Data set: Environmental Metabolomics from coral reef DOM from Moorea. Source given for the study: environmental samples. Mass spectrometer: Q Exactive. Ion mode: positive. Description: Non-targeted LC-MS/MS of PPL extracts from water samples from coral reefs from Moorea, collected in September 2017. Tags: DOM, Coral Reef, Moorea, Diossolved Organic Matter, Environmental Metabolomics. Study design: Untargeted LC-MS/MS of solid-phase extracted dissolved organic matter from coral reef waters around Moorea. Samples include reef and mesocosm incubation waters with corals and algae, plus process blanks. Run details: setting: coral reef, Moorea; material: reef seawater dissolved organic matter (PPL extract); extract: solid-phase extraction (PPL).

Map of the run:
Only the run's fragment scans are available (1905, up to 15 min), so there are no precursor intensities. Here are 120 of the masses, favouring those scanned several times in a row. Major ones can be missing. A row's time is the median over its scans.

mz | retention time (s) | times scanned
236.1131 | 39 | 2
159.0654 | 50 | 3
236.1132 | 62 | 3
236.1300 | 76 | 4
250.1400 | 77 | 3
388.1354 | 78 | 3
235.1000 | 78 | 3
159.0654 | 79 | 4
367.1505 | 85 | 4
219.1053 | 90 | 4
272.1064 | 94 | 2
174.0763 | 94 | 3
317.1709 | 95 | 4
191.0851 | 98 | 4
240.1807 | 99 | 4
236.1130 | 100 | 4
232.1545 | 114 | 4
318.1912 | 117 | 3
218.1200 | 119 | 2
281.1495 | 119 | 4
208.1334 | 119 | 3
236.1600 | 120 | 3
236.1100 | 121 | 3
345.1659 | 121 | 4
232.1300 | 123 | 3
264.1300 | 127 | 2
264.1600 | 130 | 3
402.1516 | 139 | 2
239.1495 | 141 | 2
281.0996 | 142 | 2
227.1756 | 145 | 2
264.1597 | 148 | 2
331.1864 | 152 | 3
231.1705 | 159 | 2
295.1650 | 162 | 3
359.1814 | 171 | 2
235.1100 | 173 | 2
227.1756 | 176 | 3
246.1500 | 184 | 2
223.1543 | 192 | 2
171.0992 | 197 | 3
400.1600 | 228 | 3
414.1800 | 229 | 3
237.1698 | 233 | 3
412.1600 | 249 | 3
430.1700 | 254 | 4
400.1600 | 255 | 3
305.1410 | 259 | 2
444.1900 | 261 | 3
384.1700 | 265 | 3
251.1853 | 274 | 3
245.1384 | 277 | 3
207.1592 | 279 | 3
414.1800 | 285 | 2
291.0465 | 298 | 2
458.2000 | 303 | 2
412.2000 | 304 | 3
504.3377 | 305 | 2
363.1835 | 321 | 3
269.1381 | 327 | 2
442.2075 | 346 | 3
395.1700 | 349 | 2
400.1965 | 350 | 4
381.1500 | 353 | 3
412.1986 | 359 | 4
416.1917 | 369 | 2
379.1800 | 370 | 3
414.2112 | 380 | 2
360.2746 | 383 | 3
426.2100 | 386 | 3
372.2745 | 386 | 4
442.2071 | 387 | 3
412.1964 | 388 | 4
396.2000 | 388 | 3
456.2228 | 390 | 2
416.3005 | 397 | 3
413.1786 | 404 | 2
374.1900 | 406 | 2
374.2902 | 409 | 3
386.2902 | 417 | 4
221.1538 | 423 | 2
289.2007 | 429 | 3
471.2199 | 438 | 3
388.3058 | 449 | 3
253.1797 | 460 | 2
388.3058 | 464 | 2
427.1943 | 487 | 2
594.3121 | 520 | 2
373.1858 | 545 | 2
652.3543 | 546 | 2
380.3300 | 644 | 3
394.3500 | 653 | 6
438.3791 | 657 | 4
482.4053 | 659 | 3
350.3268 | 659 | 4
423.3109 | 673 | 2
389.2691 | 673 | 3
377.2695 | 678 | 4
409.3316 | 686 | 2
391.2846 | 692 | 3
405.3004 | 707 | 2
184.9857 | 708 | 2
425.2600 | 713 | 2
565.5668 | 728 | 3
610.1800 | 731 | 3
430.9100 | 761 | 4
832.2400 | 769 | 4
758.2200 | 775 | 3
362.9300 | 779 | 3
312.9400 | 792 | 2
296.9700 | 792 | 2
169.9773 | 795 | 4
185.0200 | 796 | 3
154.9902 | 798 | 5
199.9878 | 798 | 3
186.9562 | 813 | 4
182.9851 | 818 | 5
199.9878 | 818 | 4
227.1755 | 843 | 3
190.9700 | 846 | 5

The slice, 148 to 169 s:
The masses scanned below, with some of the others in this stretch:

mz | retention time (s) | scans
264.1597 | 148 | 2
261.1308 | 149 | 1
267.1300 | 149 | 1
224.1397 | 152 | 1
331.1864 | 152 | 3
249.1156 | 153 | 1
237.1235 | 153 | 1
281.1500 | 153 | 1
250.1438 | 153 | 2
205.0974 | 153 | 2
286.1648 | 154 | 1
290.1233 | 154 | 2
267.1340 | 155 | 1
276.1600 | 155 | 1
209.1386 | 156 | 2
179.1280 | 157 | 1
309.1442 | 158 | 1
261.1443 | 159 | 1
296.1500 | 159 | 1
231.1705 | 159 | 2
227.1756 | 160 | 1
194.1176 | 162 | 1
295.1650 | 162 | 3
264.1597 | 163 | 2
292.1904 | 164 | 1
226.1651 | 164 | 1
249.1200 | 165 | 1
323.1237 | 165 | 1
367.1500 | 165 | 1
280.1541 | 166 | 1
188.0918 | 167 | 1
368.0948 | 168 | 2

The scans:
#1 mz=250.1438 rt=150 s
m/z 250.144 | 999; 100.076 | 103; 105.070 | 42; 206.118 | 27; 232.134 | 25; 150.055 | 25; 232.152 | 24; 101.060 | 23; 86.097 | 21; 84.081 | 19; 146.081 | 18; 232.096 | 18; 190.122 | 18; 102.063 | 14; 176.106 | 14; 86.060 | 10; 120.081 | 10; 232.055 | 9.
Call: The ion is C14H20NO3+.
Peak assignments: 84.081 = C5H10N+ | 86.060 = C4H8NO+ | 86.097 = C5H12N+ | 100.076 = C5H10NO+ | 101.060 = C5H9O2+ | 105.070 = C8H9+ | 120.081 = C8H10N+ | 146.081 = C6H12NO3+ | 150.055 = C8H8NO2+ | 176.106 = C11H14NO+ (C3H6O2 lost) | 190.122 = C12H16NO+ (C2H4O2 lost) | 206.118 = C12H16NO2+ (C2H4O lost) | 232.134 = C14H18NO2+ (H2O lost) | 250.144 = precursor

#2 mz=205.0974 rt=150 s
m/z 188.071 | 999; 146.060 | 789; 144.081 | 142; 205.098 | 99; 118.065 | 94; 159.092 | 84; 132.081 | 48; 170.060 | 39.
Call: Tryptophan, C11H12N2O2, [M+H]+, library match (level 2). SMILES NC(Cc1c[nH]c2ccccc12)C(=O)O Could also be O=C(O)CNCc1c[nH]c2ccccc12.
Peak assignments: 118.065 = C8H8N+ (C3H5NO2 lost) | 132.081 = C9H10N+ (C2H3NO2 lost) | 144.081 = C10H10N+ (CH3NO2 lost) | 146.060 = C9H8NO+ (C2H5NO lost) | 159.092 = C10H11N2+ (CH2O2 lost) | 170.060 = C11H8NO+ (H2O + NH3 lost) | 188.071 = C11H10NO2+ (NH3 lost) | 205.098 = precursor

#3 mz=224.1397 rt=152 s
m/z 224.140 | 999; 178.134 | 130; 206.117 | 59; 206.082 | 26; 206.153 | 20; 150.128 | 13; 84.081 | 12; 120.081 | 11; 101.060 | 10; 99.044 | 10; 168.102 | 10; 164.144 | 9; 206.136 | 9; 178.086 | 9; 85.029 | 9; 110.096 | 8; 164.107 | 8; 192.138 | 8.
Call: Losses from the precursor: CH2O2 to 178.134. Small ions: 164.107 C10H14NO+, 150.128 C10H16N+, 120.081 C8H10N+, 110.096 C7H12N+, 101.060 C5H9O2+, 99.044 C5H7O2+, 85.029 C4H5O2+, 84.081 C5H10N+.

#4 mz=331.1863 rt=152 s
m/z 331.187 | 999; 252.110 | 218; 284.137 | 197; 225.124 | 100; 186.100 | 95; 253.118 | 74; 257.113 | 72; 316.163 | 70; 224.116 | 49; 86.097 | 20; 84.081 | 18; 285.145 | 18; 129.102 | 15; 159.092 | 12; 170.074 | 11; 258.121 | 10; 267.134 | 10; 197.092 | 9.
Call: Likely formula C15H26N2O6 ([M+H]+, ion C15H27N2O6+). Class: Carboxylic acids and derivatives.
Peak assignments: 84.081 = C5H10N+ | 86.097 = C5H12N+ | 129.102 = C6H13N2O+ | 159.092 = C10H11N2+ | 197.092 = C9H13N2O3+ | 224.116 = C11H16N2O3+• | 225.124 = C11H17N2O3+ | 252.110 = C12H16N2O4+• | 253.118 = C12H17N2O4+ | 257.113 = C11H17N2O5+ (C4H10O lost) | 267.134 = C13H19N2O4+ | 284.137 = C13H20N2O5+• | 285.145 = C13H21N2O5+ (C2H6O lost) | 316.163 = C14H24N2O6+• | 331.187 = precursor
Candidates for C15H26N2O6 [M+H]+, with the chance of each: CN=C1CC(O)(CO)CC(NC(C(=O)OC)C(C)OC)=C1OC (in silico): 0.11 | other: 0.89

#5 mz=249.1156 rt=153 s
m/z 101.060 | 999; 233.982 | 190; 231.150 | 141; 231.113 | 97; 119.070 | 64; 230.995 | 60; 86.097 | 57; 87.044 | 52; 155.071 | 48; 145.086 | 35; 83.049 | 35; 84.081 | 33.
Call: Formula candidates: C11H21O4S+, score 0.35. Small ions: 119.070 C5H11O3+, 101.060 C5H9O2+, 87.044 C4H7O2+.

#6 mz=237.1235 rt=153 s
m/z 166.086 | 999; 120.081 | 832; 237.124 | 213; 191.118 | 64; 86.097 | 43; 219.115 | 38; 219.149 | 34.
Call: Likely formula C12H16N2O3 ([M+H]+, ion C12H17N2O3+).
Peak assignments: 86.097 = C5H12N+ | 120.081 = C8H10N+ | 166.086 = C9H12NO2+ (C3H5NO lost) | 191.118 = C11H15N2O+ (CH2O2 lost) | 237.124 = precursor
Candidates for C12H16N2O3 [M+H]+, with the chance of each: Ala-phe, CC(N)C(=O)NC(Cc1ccccc1)C(=O)O: 0.31 | other: 0.69

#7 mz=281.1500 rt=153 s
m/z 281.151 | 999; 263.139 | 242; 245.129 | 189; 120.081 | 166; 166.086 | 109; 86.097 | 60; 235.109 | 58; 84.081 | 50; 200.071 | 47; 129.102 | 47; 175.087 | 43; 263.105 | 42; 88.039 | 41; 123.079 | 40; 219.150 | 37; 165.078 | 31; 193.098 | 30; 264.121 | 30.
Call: Tentative composition C14H21N2O4+.
Peak assignments: 84.081 = C5H10N+ | 86.097 = C5H12N+ | 88.039 = C3H6NO2+ | 120.081 = C8H10N+ | 129.102 = C6H13N2O+ | 165.078 = C9H11NO2+• | 166.086 = C9H12NO2+ | 175.087 = C10H11N2O+ | 193.098 = C10H13N2O2+ (C4H8O2 lost) | 200.071 = C12H10NO2+ | 219.150 = C13H19N2O+ (CH2O3 lost) | 235.109 = C12H15N2O3+ (C2H6O lost) | 245.129 = C14H17N2O2+ (2 H2O lost) | 263.139 = C14H19N2O3+ (H2O lost) | 281.151 = precursor

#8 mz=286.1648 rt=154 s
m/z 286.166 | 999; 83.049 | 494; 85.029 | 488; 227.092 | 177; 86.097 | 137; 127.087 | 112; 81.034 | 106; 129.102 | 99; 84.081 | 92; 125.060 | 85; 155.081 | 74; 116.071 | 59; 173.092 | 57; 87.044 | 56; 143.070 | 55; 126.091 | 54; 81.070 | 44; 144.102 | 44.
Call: CAR 7:2;O, C14H23NO5, [M+H]+; acylcarnitine by its class-specific fragments.
Peak assignments: 81.034 = C5H5O+ | 81.070 = C6H9+ | 83.049 = C5H7O+ | 84.081 = C5H10N+ | 85.029 = C4H5O2+ | 86.097 = C5H12N+ | 87.044 = C4H7O2+ | 116.071 = C5H10NO2+ | 125.060 = C7H9O2+ | 126.091 = C7H12NO+ | 143.070 = C7H11O3+ | 144.102 = C7H14NO2+ | 227.092 = C11H15O5+ (C3H9N lost) | 286.166 = precursor

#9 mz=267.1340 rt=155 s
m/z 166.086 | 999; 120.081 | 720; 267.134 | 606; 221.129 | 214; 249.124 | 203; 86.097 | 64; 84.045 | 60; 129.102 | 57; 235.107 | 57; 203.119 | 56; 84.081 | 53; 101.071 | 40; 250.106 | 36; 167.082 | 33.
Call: [M+H]+ of C13H18N2O4; probably H-Thr-Phe-OH, CC(O)C(N)C(=O)NC(Cc1ccccc1)C(=O)O or a near isomer.
Peak assignments: 84.045 = C4H6NO+ | 84.081 = C5H10N+ | 86.097 = C5H12N+ | 120.081 = C8H10N+ | 129.102 = C6H13N2O+ | 166.086 = C9H12NO2+ | 221.129 = C12H17N2O2+ (CH2O2 lost) | 235.107 = C12H15N2O3+ (CH4O lost) | 249.124 = C13H17N2O3+ (H2O lost) | 267.134 = precursor

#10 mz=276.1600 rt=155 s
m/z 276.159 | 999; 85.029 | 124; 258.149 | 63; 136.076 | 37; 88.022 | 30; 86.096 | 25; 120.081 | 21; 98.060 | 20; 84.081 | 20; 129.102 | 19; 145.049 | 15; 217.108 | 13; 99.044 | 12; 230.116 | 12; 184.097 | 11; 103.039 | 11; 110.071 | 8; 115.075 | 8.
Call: The ion is C16H22NO3+.
Peak assignments: 84.081 = C5H10N+ | 85.029 = C4H5O2+ | 86.096 = C5H12N+ | 98.060 = C5H8NO+ | 99.044 = C5H7O2+ | 103.039 = C4H7O3+ | 115.075 = C6H11O2+ | 120.081 = C8H10N+ | 136.076 = C8H10NO+ | 184.097 = C9H14NO3+ (C7H8 lost) | 258.149 = C16H20NO2+ (H2O lost) | 276.159 = precursor

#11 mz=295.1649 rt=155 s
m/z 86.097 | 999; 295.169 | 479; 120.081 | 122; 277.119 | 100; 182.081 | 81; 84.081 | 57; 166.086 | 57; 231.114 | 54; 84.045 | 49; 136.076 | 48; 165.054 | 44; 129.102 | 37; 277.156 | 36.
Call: [M+H]+ of C15H22N2O4; a weak lead is H-Leu-Tyr-OH, CC(C)CC(N)C(=O)NC(Cc1ccc(O)cc1)C(=O)O or something close to it.
Peak assignments: 84.045 = C4H6NO+ | 84.081 = C5H10N+ | 86.097 = C5H12N+ | 120.081 = C8H10N+ | 136.076 = C8H10NO+ | 165.054 = C9H9O3+ | 166.086 = C9H12NO2+ | 182.081 = C9H12NO3+

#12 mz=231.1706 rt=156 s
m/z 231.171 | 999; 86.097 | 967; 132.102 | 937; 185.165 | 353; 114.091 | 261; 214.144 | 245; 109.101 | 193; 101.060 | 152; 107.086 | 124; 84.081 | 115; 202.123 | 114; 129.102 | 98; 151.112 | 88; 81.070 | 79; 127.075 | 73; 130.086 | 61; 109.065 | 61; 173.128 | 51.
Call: The ion is C11H23N2O3+. Class: Carboxylic acids and derivatives.
Peak assignments: 81.070 = C6H9+ | 84.081 = C5H10N+ | 86.097 = C5H12N+ | 101.060 = C5H9O2+ | 107.086 = C8H11+ | 109.065 = C7H9O+ | 109.101 = C8H13+ | 114.091 = C6H12NO+ | 127.075 = C7H11O2+ | 129.102 = C6H13N2O+ | 130.086 = C6H12NO2+ | 132.102 = C6H14NO2+ (C5H9NO lost) | 151.112 = C10H15O+ | 173.128 = C8H17N2O2+ (C3H6O lost) | 185.165 = C10H21N2O+ (CH2O2 lost) | 214.144 = C11H20NO3+ (NH3 lost) | 231.171 = precursor

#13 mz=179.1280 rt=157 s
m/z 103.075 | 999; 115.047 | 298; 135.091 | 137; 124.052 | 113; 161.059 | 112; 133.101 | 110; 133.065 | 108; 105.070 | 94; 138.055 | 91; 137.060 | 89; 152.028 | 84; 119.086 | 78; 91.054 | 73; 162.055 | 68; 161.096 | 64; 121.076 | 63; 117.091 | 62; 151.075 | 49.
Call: Likely formula C8H18O4 ([M+H]+, ion C8H19O4+).
Peak assignments: 91.054 = C7H7+ | 103.075 = C5H11O2+ (C3H8O2 lost) | 117.091 = C6H13O2+ (C2H6O2 lost)
Candidates for C8H18O4 [M+H]+, with the chance of each: 2-(2-(2-ethoxyethoxy)ethoxy)ethanol, COCCOCCOCCOC: 0.13 | 3-[3-(2-hydroxyethoxy)propoxy]propan-1-ol, OCCCOCCCOCCO: 0.04 | other: 0.83

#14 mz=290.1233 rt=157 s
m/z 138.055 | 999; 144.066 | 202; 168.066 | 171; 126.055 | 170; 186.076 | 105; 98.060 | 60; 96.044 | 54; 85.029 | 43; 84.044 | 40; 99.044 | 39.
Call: The ion is C12H20NO7+.
Peak assignments: 84.044 = C4H6NO+ | 85.029 = C4H5O2+ | 96.044 = C5H6NO+ | 98.060 = C5H8NO+ | 126.055 = C6H8NO2+ | 138.055 = C7H8NO2+ | 144.066 = C6H10NO3+ | 168.066 = C8H10NO3+ | 186.076 = C8H12NO4+

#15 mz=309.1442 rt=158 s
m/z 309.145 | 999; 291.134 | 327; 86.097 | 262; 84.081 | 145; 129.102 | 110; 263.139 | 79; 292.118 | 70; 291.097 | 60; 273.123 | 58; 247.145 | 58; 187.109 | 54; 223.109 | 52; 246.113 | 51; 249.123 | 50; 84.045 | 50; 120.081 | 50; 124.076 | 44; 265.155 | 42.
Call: The ion is C15H21N2O5+.
Peak assignments: 84.045 = C4H6NO+ | 84.081 = C5H10N+ | 86.097 = C5H12N+ | 120.081 = C8H10N+ | 124.076 = C7H10NO+ | 129.102 = C6H13N2O+ | 223.109 = C11H15N2O3+ (C4H6O2 lost) | 246.113 = C14H16NO3+ (CH5NO2 lost) | 247.145 = C14H19N2O2+ (CH2O3 lost) | 249.123 = C13H17N2O3+ (C2H4O2 lost) | 263.139 = C14H19N2O3+ (CH2O2 lost) | 265.155 = C14H21N2O3+ (CO2 lost) | 273.123 = C15H17N2O3+ (2 H2O lost) | 291.134 = C15H19N2O4+ (H2O lost) | 292.118 = C15H18NO5+ (NH3 lost) | 309.145 = precursor

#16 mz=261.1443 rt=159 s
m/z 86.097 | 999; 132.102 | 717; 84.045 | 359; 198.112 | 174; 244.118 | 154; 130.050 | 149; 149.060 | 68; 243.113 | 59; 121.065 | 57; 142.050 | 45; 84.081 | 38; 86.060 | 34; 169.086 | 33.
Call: Putatively gamma-Glutamylleucine (C11H20N2O5, [M+H]+): CC(C)CC(N=C(O)CCC(N)C(=O)O)C(=O)O A positional isomer or stereoisomer could give the same spectrum.
Peak assignments: 84.045 = C4H6NO+ | 86.060 = C4H8NO+ | 86.097 = C5H12N+ | 130.050 = C5H8NO3+ | 132.102 = C6H14NO2+ | 142.050 = C6H8NO3+ | 169.086 = C9H13O3+ (C2H8N2O2 lost) | 198.112 = C10H16NO3+ (CH5NO2 lost) | 244.118 = C11H18NO5+ (NH3 lost)

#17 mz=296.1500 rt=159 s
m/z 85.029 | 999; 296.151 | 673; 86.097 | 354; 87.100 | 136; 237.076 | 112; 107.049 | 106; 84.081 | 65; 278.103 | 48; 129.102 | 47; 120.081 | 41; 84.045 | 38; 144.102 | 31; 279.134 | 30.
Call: The ion is C15H22NO5+.
Peak assignments: 84.081 = C5H10N+ | 85.029 = C4H5O2+ | 86.097 = C5H12N+ | 107.049 = C7H7O+ | 120.081 = C8H10N+ | 237.076 = C12H13O5+ (C3H9N lost) | 296.151 = precursor
Candidates for C15H21NO5 [M+H]+, with the chance of each: 4-hydroxyphenylacetoylcarnitine, C[N+](C)(C)CC(CC(=O)[O-])OC(=O)Cc1ccc(O)cc1: 0.17 | other: 0.83

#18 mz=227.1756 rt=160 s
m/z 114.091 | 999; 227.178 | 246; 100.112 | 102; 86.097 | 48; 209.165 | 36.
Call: The ion is C12H23N2O2+.
Peak assignments: 86.097 = C5H12N+ | 100.112 = C6H14N+ | 114.091 = C6H12NO+ | 227.178 = precursor

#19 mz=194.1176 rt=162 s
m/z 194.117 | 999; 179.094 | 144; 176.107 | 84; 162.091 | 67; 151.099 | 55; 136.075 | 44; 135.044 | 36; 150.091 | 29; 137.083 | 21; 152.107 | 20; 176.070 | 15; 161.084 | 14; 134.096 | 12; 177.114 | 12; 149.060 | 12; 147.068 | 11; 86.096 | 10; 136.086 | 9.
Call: The ion is C11H16NO2+.
Peak assignments: 86.096 = C5H12N+ | 134.096 = C9H12N+ (C2H4O2 lost) | 135.044 = C8H7O2+ (C3H9N lost) | 136.075 = C8H10NO+ (C3H6O lost) | 137.083 = C8H11NO+• | 149.060 = C9H9O2+ (C2H7N lost) | 150.091 = C9H12NO+ (C2H4O lost) | 151.099 = C9H13NO+• | 152.107 = C9H14NO+ (C2H2O lost) | 162.091 = C10H12NO+ (CH4O lost) | 176.107 = C11H14NO+ (H2O lost) | 179.094 = C10H13NO2+• | 194.117 = precursor

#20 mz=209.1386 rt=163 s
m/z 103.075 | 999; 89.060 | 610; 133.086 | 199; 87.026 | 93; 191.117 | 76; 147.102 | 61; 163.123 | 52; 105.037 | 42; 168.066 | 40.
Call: [M+H]+ of C9H20O5, probably COCCOCCOCCOCCO. Class: Organooxygen compounds.
Peak assignments: 89.060 = C4H9O2+ | 103.075 = C5H11O2+ (*CCOCCOC) | 133.086 = C6H13O3+ (C3H8O2 lost) | 147.102 = C7H15O3+ (*CCOCCOCCOC)
Candidates for C9H20O5 [M+H]+, with the chance of each: COCCOCCOCCOCCO: 0.82 | other: 0.18

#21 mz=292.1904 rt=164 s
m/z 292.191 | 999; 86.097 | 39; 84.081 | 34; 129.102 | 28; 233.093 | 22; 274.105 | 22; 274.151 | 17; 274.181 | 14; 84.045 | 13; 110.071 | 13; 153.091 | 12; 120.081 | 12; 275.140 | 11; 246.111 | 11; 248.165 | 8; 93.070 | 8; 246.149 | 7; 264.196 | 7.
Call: Likely formula C17H25NO3 ([M+H]+, ion C17H26NO3+). A better scan would help confirm this.
Peak assignments: 84.045 = C4H6NO+ | 84.081 = C5H10N+ | 86.097 = C5H12N+ | 93.070 = C7H9+ | 120.081 = C8H10N+ | 153.091 = C9H13O2+ | 246.149 = C15H20NO2+ (C2H6O lost) | 248.165 = C15H22NO2+ (C2H4O lost) | 264.196 = C16H26NO2+ (CO lost) | 292.191 = precursor

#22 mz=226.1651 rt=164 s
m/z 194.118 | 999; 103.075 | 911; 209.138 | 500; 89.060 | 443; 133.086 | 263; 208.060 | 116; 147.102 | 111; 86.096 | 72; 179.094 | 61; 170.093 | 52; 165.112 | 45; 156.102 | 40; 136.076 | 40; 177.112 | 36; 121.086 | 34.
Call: Likely formula C9H20O5 ([M+NH4]+, ion C9H24NO5+).
Peak assignments: 89.060 = C4H9O2+ | 103.075 = C5H11O2+ | 133.086 = C6H13O3+ | 147.102 = C7H15O3+ | 165.112 = C7H17O4+ (C2H7NO lost) | 209.138 = C9H21O5+ (NH3 lost)
Candidates for C9H20O5 [M+NH4]+, with the chance of each: COCCOCCOCCOCCO: 0.41 | other: 0.59

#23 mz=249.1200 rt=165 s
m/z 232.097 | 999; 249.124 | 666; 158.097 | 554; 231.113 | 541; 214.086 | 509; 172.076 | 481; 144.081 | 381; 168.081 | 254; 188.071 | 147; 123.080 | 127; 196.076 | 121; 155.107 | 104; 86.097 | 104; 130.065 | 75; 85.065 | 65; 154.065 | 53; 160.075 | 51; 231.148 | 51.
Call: Small ions: 155.107 C9H15O2+, 123.080 C8H11O+, 86.097 C5H12N+, 85.065 C5H9O+.

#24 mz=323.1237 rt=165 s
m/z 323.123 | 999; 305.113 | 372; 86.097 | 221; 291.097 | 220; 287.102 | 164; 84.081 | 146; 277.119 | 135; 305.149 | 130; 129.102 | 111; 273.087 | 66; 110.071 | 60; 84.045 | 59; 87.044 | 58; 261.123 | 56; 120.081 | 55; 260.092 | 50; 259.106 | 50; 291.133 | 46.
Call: The ion is C15H19N2O6+.
Peak assignments: 84.045 = C4H6NO+ | 84.081 = C5H10N+ | 86.097 = C5H12N+ | 87.044 = C4H7O2+ | 120.081 = C8H10N+ | 129.102 = C6H13N2O+ | 260.092 = C14H14NO4+ (CH5NO2 lost) | 261.123 = C14H17N2O3+ (CH2O3 lost) | 273.087 = C14H13N2O4+ | 277.119 = C14H17N2O4+ (CH2O2 lost) | 287.102 = C15H15N2O4+ (2 H2O lost) | 291.097 = C14H15N2O5+ (CH4O lost) | 305.113 = C15H17N2O5+ (H2O lost) | 323.123 = precursor

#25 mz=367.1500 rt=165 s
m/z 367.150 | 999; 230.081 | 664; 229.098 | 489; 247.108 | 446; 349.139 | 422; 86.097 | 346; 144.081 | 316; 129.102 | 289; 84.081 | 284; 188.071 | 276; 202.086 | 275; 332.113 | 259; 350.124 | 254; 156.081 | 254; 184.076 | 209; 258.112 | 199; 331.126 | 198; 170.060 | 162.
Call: Losses from the precursor: NH3 to 350.124, H2O to 349.139, H2O + NH3 to 332.113. Small ions: 156.081 C11H10N+, 144.081 C10H10N+, 129.102 C6H13N2O+, 86.097 C5H12N+, 84.081 C5H10N+.

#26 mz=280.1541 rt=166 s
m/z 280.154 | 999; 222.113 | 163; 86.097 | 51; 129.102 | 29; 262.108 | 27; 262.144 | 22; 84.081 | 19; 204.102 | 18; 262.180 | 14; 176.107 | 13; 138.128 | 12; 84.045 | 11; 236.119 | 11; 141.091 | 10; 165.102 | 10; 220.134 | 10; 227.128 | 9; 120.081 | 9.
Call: The ion is C15H22NO4+.
Peak assignments: 84.045 = C4H6NO+ | 84.081 = C5H10N+ | 86.097 = C5H12N+ | 120.081 = C8H10N+ | 138.128 = C9H16N+ | 141.091 = C8H13O2+ | 176.107 = C11H14NO+ | 204.102 = C12H14NO2+ (C3H8O2 lost) | 220.134 = C13H18NO2+ (C2H4O2 lost) | 222.113 = C12H16NO3+ (C3H6O lost) | 227.128 = C12H19O4+ (C3H3N lost) | 262.144 = C15H20NO3+ (H2O lost) | 280.154 = precursor

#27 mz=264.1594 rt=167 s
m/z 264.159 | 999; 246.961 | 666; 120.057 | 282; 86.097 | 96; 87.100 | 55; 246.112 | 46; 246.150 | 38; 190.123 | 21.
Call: Tentative composition C15H22NO3+. A better scan would help confirm this.

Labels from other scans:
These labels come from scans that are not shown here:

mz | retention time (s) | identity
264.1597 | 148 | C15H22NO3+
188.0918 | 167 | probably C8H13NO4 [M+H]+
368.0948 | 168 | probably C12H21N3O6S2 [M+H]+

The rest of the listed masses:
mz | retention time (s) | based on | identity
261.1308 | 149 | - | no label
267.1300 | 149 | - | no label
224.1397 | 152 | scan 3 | no label
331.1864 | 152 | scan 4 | probably C15H26N2O6 [M+H]+
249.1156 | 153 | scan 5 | no label
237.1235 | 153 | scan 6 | probably C12H16N2O3 [M+H]+
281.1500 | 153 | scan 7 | tentatively C14H21N2O4+
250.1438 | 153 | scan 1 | C14H20NO3+
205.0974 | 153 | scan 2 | putatively Tryptophan or an isomer, C11H12N2O2 [M+H]+
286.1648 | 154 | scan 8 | CAR 7:2;O, C14H23NO5 [M+H]+
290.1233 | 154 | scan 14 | C12H20NO7+
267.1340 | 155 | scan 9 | likely H-Thr-Phe-OH or an isomer, C13H18N2O4 [M+H]+
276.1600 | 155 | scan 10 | C16H22NO3+
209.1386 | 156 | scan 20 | likely COCCOCCOCCOCCO, C9H20O5 [M+H]+, usually a lab contaminant
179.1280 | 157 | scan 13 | probably C8H18O4 [M+H]+
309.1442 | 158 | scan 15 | C15H21N2O5+
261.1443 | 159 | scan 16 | putatively gamma-Glutamylleucine or an isomer, C11H20N2O5 [M+H]+
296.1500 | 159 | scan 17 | C15H22NO5+
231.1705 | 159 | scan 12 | C11H23N2O3+
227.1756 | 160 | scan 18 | C12H23N2O2+
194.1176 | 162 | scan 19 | C11H16NO2+
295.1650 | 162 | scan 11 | tentatively H-Leu-Tyr-OH or an isomer, C15H22N2O4 [M+H]+
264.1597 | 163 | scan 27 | tentatively C15H22NO3+
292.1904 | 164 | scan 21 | probably C17H25NO3 [M+H]+
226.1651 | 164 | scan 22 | probably C9H20O5 [M+NH4]+
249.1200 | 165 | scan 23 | no label
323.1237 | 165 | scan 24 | C15H19N2O6+
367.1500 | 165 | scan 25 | no label
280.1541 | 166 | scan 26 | C15H22NO4+